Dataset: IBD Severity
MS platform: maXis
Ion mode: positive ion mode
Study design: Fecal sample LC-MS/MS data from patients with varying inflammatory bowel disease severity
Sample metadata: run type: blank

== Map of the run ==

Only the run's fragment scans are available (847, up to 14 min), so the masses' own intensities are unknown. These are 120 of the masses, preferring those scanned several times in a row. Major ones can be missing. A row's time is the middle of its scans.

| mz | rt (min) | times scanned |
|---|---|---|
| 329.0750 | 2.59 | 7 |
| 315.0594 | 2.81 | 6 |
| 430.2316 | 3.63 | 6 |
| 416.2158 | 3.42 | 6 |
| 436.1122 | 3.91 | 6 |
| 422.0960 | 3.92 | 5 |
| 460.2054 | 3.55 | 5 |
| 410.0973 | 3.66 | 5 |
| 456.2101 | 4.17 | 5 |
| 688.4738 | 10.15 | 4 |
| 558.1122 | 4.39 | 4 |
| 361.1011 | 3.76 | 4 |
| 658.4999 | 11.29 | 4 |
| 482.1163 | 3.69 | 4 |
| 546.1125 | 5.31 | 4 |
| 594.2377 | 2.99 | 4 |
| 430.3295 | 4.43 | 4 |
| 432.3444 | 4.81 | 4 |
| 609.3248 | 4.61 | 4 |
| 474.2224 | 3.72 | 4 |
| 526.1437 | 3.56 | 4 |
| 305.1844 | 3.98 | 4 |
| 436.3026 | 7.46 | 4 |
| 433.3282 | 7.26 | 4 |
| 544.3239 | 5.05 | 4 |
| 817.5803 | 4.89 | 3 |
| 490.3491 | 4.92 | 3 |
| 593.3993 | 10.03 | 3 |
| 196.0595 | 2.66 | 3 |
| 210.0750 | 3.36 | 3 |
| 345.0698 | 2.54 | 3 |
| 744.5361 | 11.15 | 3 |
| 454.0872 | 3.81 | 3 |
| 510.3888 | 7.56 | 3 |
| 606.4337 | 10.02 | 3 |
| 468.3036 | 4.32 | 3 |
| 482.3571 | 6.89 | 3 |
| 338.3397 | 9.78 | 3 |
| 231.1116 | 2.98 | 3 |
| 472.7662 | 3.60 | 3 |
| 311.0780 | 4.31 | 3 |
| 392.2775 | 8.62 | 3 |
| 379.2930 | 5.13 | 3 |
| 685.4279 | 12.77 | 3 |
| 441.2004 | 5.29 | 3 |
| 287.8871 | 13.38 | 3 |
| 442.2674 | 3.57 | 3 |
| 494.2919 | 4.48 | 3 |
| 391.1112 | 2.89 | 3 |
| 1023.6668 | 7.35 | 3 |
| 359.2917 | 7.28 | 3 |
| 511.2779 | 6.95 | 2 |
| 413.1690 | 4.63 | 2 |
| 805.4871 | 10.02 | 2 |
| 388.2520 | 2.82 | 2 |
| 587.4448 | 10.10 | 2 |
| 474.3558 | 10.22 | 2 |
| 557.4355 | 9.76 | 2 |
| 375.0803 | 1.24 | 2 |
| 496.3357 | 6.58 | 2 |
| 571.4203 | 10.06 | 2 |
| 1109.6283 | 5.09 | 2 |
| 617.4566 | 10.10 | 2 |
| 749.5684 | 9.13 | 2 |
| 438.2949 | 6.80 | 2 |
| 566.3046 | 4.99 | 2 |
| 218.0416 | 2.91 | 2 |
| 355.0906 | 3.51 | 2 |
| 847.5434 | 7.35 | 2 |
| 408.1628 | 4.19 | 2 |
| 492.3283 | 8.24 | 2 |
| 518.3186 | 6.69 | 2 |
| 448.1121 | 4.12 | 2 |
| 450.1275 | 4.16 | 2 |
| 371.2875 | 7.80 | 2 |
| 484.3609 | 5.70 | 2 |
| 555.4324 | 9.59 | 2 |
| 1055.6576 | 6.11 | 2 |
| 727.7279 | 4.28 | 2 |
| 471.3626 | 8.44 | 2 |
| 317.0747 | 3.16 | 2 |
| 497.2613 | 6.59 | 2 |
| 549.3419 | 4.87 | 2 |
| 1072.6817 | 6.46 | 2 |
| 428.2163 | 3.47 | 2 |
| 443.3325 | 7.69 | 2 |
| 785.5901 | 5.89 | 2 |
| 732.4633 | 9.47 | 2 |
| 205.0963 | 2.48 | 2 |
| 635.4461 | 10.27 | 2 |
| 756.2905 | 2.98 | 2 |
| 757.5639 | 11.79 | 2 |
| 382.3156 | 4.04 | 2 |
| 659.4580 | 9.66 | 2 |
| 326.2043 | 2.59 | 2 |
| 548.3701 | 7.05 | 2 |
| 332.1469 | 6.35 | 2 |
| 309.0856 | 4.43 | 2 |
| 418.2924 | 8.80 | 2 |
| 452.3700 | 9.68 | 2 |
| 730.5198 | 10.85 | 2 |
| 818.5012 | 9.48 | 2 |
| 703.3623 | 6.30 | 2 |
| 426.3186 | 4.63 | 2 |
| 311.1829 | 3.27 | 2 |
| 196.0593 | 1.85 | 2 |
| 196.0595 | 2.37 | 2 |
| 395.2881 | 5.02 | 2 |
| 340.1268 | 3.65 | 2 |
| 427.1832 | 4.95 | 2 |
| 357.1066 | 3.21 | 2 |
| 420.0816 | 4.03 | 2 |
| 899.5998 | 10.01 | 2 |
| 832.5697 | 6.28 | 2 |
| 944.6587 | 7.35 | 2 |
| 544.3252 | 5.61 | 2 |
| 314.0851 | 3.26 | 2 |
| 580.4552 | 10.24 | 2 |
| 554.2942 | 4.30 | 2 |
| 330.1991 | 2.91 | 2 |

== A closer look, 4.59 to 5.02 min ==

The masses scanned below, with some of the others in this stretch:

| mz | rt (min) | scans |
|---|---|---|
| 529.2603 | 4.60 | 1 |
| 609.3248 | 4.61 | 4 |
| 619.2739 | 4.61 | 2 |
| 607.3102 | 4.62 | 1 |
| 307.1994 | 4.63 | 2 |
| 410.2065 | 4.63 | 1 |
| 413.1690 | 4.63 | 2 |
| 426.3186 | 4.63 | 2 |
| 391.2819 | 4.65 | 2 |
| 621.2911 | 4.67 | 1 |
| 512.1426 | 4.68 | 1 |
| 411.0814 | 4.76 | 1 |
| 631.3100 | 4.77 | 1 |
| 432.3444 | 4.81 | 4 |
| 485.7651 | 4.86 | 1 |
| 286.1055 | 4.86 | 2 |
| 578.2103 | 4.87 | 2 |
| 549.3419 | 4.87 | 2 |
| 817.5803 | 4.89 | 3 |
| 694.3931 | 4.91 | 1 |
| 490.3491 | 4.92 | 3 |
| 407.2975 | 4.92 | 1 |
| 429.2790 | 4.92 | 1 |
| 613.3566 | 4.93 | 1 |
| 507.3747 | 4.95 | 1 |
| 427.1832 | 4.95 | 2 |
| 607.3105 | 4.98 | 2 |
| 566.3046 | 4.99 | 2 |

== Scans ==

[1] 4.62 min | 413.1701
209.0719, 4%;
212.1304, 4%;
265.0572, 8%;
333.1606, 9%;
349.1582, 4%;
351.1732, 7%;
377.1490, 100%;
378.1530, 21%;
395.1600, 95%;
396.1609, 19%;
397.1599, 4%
Assigned ions: 395.1600 C22H23N2O5+, 377.1490 C22H21N2O4+, 333.1606 C21H21N2O2+. C22H25N2O6+; most likely C22H24N2O6 as [M+H]+. No structure assigned. (p = 0.96)

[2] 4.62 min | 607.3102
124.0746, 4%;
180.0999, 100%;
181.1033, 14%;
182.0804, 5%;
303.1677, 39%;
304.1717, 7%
Fragment formulas: 303.1677 C17H23N2O3+, 182.0804 C9H12NO3+. Best ion formula, uncertain: C33H43N4O7+. (p = 0.89) Class: Tetrapyrroles and derivatives.

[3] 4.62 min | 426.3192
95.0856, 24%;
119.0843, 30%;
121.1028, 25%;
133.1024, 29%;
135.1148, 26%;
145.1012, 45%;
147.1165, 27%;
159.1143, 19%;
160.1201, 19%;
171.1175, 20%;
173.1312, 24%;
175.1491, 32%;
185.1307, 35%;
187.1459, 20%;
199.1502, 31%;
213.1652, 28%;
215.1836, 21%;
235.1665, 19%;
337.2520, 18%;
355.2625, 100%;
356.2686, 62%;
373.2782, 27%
Assigned ions: 355.2625 C24H35O2+, 185.1307 C14H17+, 145.1012 C11H13+. Ion formula C24H44NO5+; adduct and structure open. (p = 1.00) Class: Steroids and steroid derivatives.

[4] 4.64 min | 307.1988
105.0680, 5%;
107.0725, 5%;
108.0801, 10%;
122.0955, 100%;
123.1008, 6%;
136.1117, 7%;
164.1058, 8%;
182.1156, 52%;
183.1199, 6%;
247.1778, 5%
Assigned ions: 182.1156 C10H16NO2+, 122.0955 C8H12N+. Best ion formula, uncertain: C17H27N2O3+. (p = 0.51)

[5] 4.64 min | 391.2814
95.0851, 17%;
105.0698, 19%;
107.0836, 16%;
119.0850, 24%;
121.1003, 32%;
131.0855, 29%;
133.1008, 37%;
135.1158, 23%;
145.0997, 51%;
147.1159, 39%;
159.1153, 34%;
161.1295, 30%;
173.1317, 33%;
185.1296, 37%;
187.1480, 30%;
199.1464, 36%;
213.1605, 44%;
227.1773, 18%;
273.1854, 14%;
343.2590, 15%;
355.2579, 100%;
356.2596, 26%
Assigned product ions: 147.1159 C11H15+, 145.0997 C11H13+, 133.1008 C10H13+. C24H39O4+; most likely C24H38O4 as [M+H]+. No structure assigned. (p = 0.79). Class: Steroids and steroid derivatives.
Structure candidates, most likely first: 16% CC(CCC(=O)O)C1CCC2C3CC(=O)C4CC(O)CCC4(C)C3CCC12C as [M+H]+; 6% 3beta,7beta-Dihydroxychol-5-en-24-oic Acid, CC(CCC(=O)O)C1CCC2C3C(O)C=C4CC(O)CCC4(C)C3CCC12C as [M+H]+; 4% Muricholic acid, CC(CCC(=O)O)C1CCC2C3C(O)C(O)C4CC(O)CCC4(C)C3CCC12C as [M+H-H2O]+; 4% 12alpha-hydroxy-3-oxo-5beta-cholan-24-oate, CC(CCC(=O)O)C1CCC2C3CCC4CC(=O)CCC4(C)C3CC(O)C12C as [M+H]+; 70% other

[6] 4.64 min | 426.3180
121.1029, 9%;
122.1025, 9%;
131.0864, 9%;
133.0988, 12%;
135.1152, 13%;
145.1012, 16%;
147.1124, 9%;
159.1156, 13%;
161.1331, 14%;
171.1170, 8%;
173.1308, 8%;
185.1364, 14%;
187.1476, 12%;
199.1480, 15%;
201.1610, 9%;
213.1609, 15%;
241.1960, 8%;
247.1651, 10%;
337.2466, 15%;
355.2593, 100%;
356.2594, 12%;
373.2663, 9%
Assigned product ions: 355.2593 C24H35O2+, 145.1012 C11H13+. C24H44NO5+; most likely C24H40O5 as [M+NH4]+. No structure assigned. (p = 0.79). Class: Steroids and steroid derivatives.
Structure candidates for C24H40O5 [M+NH4]+, most likely first: 5% 3a,4b,7a-trihydroxy-5b-cholanoic acid, CC(CCC(=O)O)C1CCC2C3C(O)CC4C(O)C(O)CCC4(C)C3CCC12C; 4% cholic acid, CC(CCC(=O)O)C1CCC2C3C(O)CC4CC(O)CCC4(C)C3CC(O)C12C; 3% 1,3,12-Trihydroxycholan-24-oic acid, CC(CCC(=O)O)C1CCC2C3CCC4CC(O)CC(O)C4(C)C3CC(O)C12C; 88% other

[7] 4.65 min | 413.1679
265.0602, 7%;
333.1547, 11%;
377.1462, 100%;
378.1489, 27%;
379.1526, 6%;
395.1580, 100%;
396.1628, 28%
Peaks explained: 395.1580 C22H23N2O5+, 377.1462 C22H21N2O4+, 265.0602 C15H9N2O3+. C22H25N2O6+; most likely C22H24N2O6 as [M+H]+. No structure assigned. (p = 0.97)

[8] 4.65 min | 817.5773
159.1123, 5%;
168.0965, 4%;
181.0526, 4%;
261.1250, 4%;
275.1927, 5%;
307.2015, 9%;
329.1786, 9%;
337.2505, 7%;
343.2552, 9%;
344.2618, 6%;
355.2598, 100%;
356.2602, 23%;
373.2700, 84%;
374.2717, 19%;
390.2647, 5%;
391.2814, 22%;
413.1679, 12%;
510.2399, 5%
Fragment formulas: 391.2814 C24H39O4+, 373.2700 C24H37O3+, 355.2598 C24H35O2+. Ion formula C48H81O10+; adduct and structure open. (p = 1.00) Class: Steroids and steroid derivatives.

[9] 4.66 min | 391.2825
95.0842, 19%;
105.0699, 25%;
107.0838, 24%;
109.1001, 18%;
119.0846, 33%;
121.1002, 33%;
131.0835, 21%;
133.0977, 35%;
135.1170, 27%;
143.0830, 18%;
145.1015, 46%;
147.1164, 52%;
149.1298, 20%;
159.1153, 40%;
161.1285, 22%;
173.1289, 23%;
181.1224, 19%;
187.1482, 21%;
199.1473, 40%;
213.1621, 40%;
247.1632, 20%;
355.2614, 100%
Peaks explained: 355.2614 C24H35O2+, 147.1164 C11H15+. Ion formula C24H39O4+; adduct and structure open. (p = 1.00) Class: Steroids and steroid derivatives.

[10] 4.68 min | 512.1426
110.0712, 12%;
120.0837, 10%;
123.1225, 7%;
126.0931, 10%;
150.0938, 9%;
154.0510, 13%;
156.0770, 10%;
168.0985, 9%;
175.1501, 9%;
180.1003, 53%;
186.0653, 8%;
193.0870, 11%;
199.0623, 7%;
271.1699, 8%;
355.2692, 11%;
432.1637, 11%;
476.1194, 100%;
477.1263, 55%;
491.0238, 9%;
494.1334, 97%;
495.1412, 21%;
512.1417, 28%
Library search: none. No formula scored well. Neutral losses: H2O to 494.1334.

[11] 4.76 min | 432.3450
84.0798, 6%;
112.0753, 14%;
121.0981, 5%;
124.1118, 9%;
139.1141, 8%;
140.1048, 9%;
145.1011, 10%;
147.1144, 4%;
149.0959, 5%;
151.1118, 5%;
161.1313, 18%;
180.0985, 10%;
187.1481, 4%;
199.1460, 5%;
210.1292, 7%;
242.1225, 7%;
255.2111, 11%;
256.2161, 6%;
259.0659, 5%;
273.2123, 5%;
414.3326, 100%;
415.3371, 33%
Assigned product ions: 414.3326 C27H44NO2+, 161.1313 C12H17+, 112.0753 C6H10NO+. Ion formula C27H46NO3+; adduct and structure open. (p = 0.99)

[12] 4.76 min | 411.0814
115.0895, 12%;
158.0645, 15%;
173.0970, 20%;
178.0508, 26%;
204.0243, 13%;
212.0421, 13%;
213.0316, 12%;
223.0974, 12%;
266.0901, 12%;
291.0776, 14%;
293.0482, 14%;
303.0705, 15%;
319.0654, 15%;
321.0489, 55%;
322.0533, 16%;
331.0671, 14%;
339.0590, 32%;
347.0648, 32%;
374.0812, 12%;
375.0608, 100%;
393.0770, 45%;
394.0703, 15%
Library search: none. No formula scored well. Neutral losses: 2 H2O to 375.0608, CH2O2 + H2O to 347.0648.

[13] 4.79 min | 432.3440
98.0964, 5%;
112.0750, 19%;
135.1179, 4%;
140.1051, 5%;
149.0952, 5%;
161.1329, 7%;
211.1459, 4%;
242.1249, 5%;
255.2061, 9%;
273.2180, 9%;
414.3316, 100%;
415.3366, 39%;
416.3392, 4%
Ion formula C27H46NO3+; adduct and structure open. A better scan would help confirm this.

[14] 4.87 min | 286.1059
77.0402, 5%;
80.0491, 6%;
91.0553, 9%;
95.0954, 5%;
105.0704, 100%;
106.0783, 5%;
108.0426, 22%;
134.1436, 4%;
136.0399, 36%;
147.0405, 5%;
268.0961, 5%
Tentatively 2-hydroxy-5-(3-phenylpropanoylamino)benzoic acid, O=C(CCc1ccccc1)Nc1ccc(O)c(C(=O)O)c1 (C16H15NO4, [M+H]+). (p = 0.63). Class: Benzene and substituted derivatives.
Structure candidates for C16H15NO4 [M+H]+, most likely first: 63% 2-hydroxy-5-(3-phenylpropanoylamino)benzoic acid, O=C(CCc1ccccc1)Nc1ccc(O)c(C(=O)O)c1; 37% other

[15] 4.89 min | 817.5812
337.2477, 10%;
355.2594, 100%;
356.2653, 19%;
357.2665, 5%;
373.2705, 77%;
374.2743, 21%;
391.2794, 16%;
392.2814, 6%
Ion formula C48H81O10+; adduct and structure open. (p = 1.00) Class: Steroids and steroid derivatives.

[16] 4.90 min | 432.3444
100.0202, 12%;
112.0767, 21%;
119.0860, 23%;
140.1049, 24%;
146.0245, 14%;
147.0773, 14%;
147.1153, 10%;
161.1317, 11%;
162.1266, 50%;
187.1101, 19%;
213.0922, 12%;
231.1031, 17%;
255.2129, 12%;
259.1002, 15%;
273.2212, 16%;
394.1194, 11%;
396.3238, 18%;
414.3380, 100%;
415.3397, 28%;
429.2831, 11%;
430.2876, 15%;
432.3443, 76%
Assigned product ions: 414.3380 C27H44NO2+, 187.1101 C13H15O+, 162.1266 C11H16N+, 119.0860 C9H11+. C27H46NO3+; most likely C27H45NO3 as [M+H]+. No structure assigned. (p = 0.92). Class: Steroids and steroid derivatives.
Structure candidates for C27H45NO3 [M+H]+, most likely first: 9% CC1CNC2C(C)C3C(CC4C5CCC6CC(O)CCC6(C)C5CCC43C)OC2(O)C1; 4% Peimine, CC1CCC2N(C1)CC1C3CC4C(CC(O)C5CC(O)CCC54C)C3CCC1C2(C)O; 87% other

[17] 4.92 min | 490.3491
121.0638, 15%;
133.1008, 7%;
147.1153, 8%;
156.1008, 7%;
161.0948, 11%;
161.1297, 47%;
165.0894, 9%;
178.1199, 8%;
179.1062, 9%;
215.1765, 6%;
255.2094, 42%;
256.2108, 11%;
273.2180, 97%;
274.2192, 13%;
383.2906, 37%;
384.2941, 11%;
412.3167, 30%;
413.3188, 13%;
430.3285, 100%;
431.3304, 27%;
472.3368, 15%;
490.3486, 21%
Assigned ions: 430.3285 C27H44NO3+, 273.2180 C19H29O+, 255.2094 C19H27+. C29H48NO5+; most likely C29H47NO5 as [M+H]+. No structure assigned. (p = 0.94). Class: Steroids and steroid derivatives.
Structure candidates for C29H47NO5 [M+H]+, most likely first: 15% CC(=O)OC1CC(CO)CNC12OC1CC3C4CCC5CC(O)CCC5(C)C4CCC3(C)C1C2C (in silico); 3% CC(=O)OC1CCC2(C)C(CCC3C2CCC2(C)C3CC3OC4(NCC(CO)CC4O)C(C)C32)C1 (in silico); 82% other

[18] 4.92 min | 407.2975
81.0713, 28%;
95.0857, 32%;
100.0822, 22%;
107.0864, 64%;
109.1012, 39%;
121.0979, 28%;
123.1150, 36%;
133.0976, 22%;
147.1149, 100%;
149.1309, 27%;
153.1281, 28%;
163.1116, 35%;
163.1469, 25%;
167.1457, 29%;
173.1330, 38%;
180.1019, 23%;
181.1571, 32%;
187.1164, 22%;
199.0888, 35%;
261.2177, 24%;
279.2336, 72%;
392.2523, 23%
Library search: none. No formula scored well. Small ions: 173.1330 C13H17+, 109.1012 C8H13+, 95.0857 C7H11+.

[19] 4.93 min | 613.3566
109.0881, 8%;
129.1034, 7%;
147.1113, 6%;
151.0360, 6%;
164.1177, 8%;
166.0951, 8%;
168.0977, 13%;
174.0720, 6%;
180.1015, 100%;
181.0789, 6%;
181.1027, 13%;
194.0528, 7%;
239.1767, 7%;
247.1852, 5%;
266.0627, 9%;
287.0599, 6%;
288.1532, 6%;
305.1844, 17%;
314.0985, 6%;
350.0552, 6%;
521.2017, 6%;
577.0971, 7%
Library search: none. No formula scored well. Small ions: 147.1113 C6H15N2O2+.

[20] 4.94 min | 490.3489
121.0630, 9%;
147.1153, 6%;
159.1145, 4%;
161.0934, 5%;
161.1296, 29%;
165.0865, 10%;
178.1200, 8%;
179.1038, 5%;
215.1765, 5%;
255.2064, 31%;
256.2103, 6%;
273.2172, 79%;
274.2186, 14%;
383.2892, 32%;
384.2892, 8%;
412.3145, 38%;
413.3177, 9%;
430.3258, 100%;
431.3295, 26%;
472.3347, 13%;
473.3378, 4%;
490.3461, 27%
Ion formula C29H48NO5+; adduct and structure open. A better scan would help confirm this. Much of the strong signal is not assigned to this ion.

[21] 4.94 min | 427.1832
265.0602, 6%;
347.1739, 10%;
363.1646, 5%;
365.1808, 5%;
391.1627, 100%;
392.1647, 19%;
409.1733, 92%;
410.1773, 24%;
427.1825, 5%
Assigned product ions: 409.1733 C23H25N2O5+, 391.1627 C23H23N2O4+, 347.1739 C22H23N2O2+, 265.0602 C15H9N2O3+. C23H27N2O6+; most likely C23H26N2O6 as [M+H]+. No structure assigned. (p = 0.94) Class: Diazanaphthalenes.

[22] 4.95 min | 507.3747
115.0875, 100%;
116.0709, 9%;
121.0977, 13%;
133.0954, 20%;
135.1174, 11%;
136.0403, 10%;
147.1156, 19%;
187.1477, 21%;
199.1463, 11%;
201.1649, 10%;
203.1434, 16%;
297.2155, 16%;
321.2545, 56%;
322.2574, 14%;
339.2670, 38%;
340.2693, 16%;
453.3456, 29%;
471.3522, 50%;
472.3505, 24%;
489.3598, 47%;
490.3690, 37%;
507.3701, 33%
Fragments: 453.3456 C29H45N2O2+, 321.2545 C19H33N2O2+. C29H51N2O5+; most likely C29H50N2O5 as [M+H]+. No structure assigned.

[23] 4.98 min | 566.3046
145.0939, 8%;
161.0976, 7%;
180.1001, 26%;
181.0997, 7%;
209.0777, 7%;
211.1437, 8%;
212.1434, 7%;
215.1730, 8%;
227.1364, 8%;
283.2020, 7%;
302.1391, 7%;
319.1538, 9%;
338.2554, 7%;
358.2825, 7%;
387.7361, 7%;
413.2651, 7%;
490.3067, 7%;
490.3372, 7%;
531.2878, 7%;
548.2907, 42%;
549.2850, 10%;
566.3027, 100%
Ion formula C31H45NNaO7+; adduct and structure open. This ion alone may not settle the call.

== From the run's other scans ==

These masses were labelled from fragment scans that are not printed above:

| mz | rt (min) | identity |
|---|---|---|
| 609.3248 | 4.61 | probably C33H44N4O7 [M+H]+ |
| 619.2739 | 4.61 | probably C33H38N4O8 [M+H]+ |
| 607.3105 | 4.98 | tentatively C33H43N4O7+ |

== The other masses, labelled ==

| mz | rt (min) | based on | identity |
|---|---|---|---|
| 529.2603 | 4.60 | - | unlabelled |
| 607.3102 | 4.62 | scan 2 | tentatively C33H43N4O7+ |
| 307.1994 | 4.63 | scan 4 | tentatively C17H27N2O3+ |
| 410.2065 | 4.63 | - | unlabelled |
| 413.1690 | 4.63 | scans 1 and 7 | probably C22H24N2O6 [M+H]+ |
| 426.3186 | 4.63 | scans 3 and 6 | probably C24H40O5 [M+NH4]+ |
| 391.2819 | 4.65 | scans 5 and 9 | probably C24H38O4 [M+H]+ |
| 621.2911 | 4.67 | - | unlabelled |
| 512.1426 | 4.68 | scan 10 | unlabelled |
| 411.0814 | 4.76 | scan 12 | unlabelled |
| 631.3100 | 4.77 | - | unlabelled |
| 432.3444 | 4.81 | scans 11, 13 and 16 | probably C27H45NO3 [M+H]+ |
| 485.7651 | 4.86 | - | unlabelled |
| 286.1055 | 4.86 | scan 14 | tentatively 2-hydroxy-5-(3-phenylpropanoylamino)benzoic acid, C16H15NO4 [M+H]+ |
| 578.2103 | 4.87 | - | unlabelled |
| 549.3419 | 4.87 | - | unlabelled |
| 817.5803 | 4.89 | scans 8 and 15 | C48H81O10+ |
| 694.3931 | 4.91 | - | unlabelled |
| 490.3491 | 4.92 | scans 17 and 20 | probably C29H47NO5 [M+H]+ |
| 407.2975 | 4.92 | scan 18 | unlabelled |
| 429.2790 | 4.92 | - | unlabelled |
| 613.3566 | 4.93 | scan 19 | unlabelled |
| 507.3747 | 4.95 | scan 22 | probably C29H50N2O5 [M+H]+ |
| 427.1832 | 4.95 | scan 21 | probably C23H26N2O6 [M+H]+ |
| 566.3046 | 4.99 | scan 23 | probably C31H45NNaO7+ |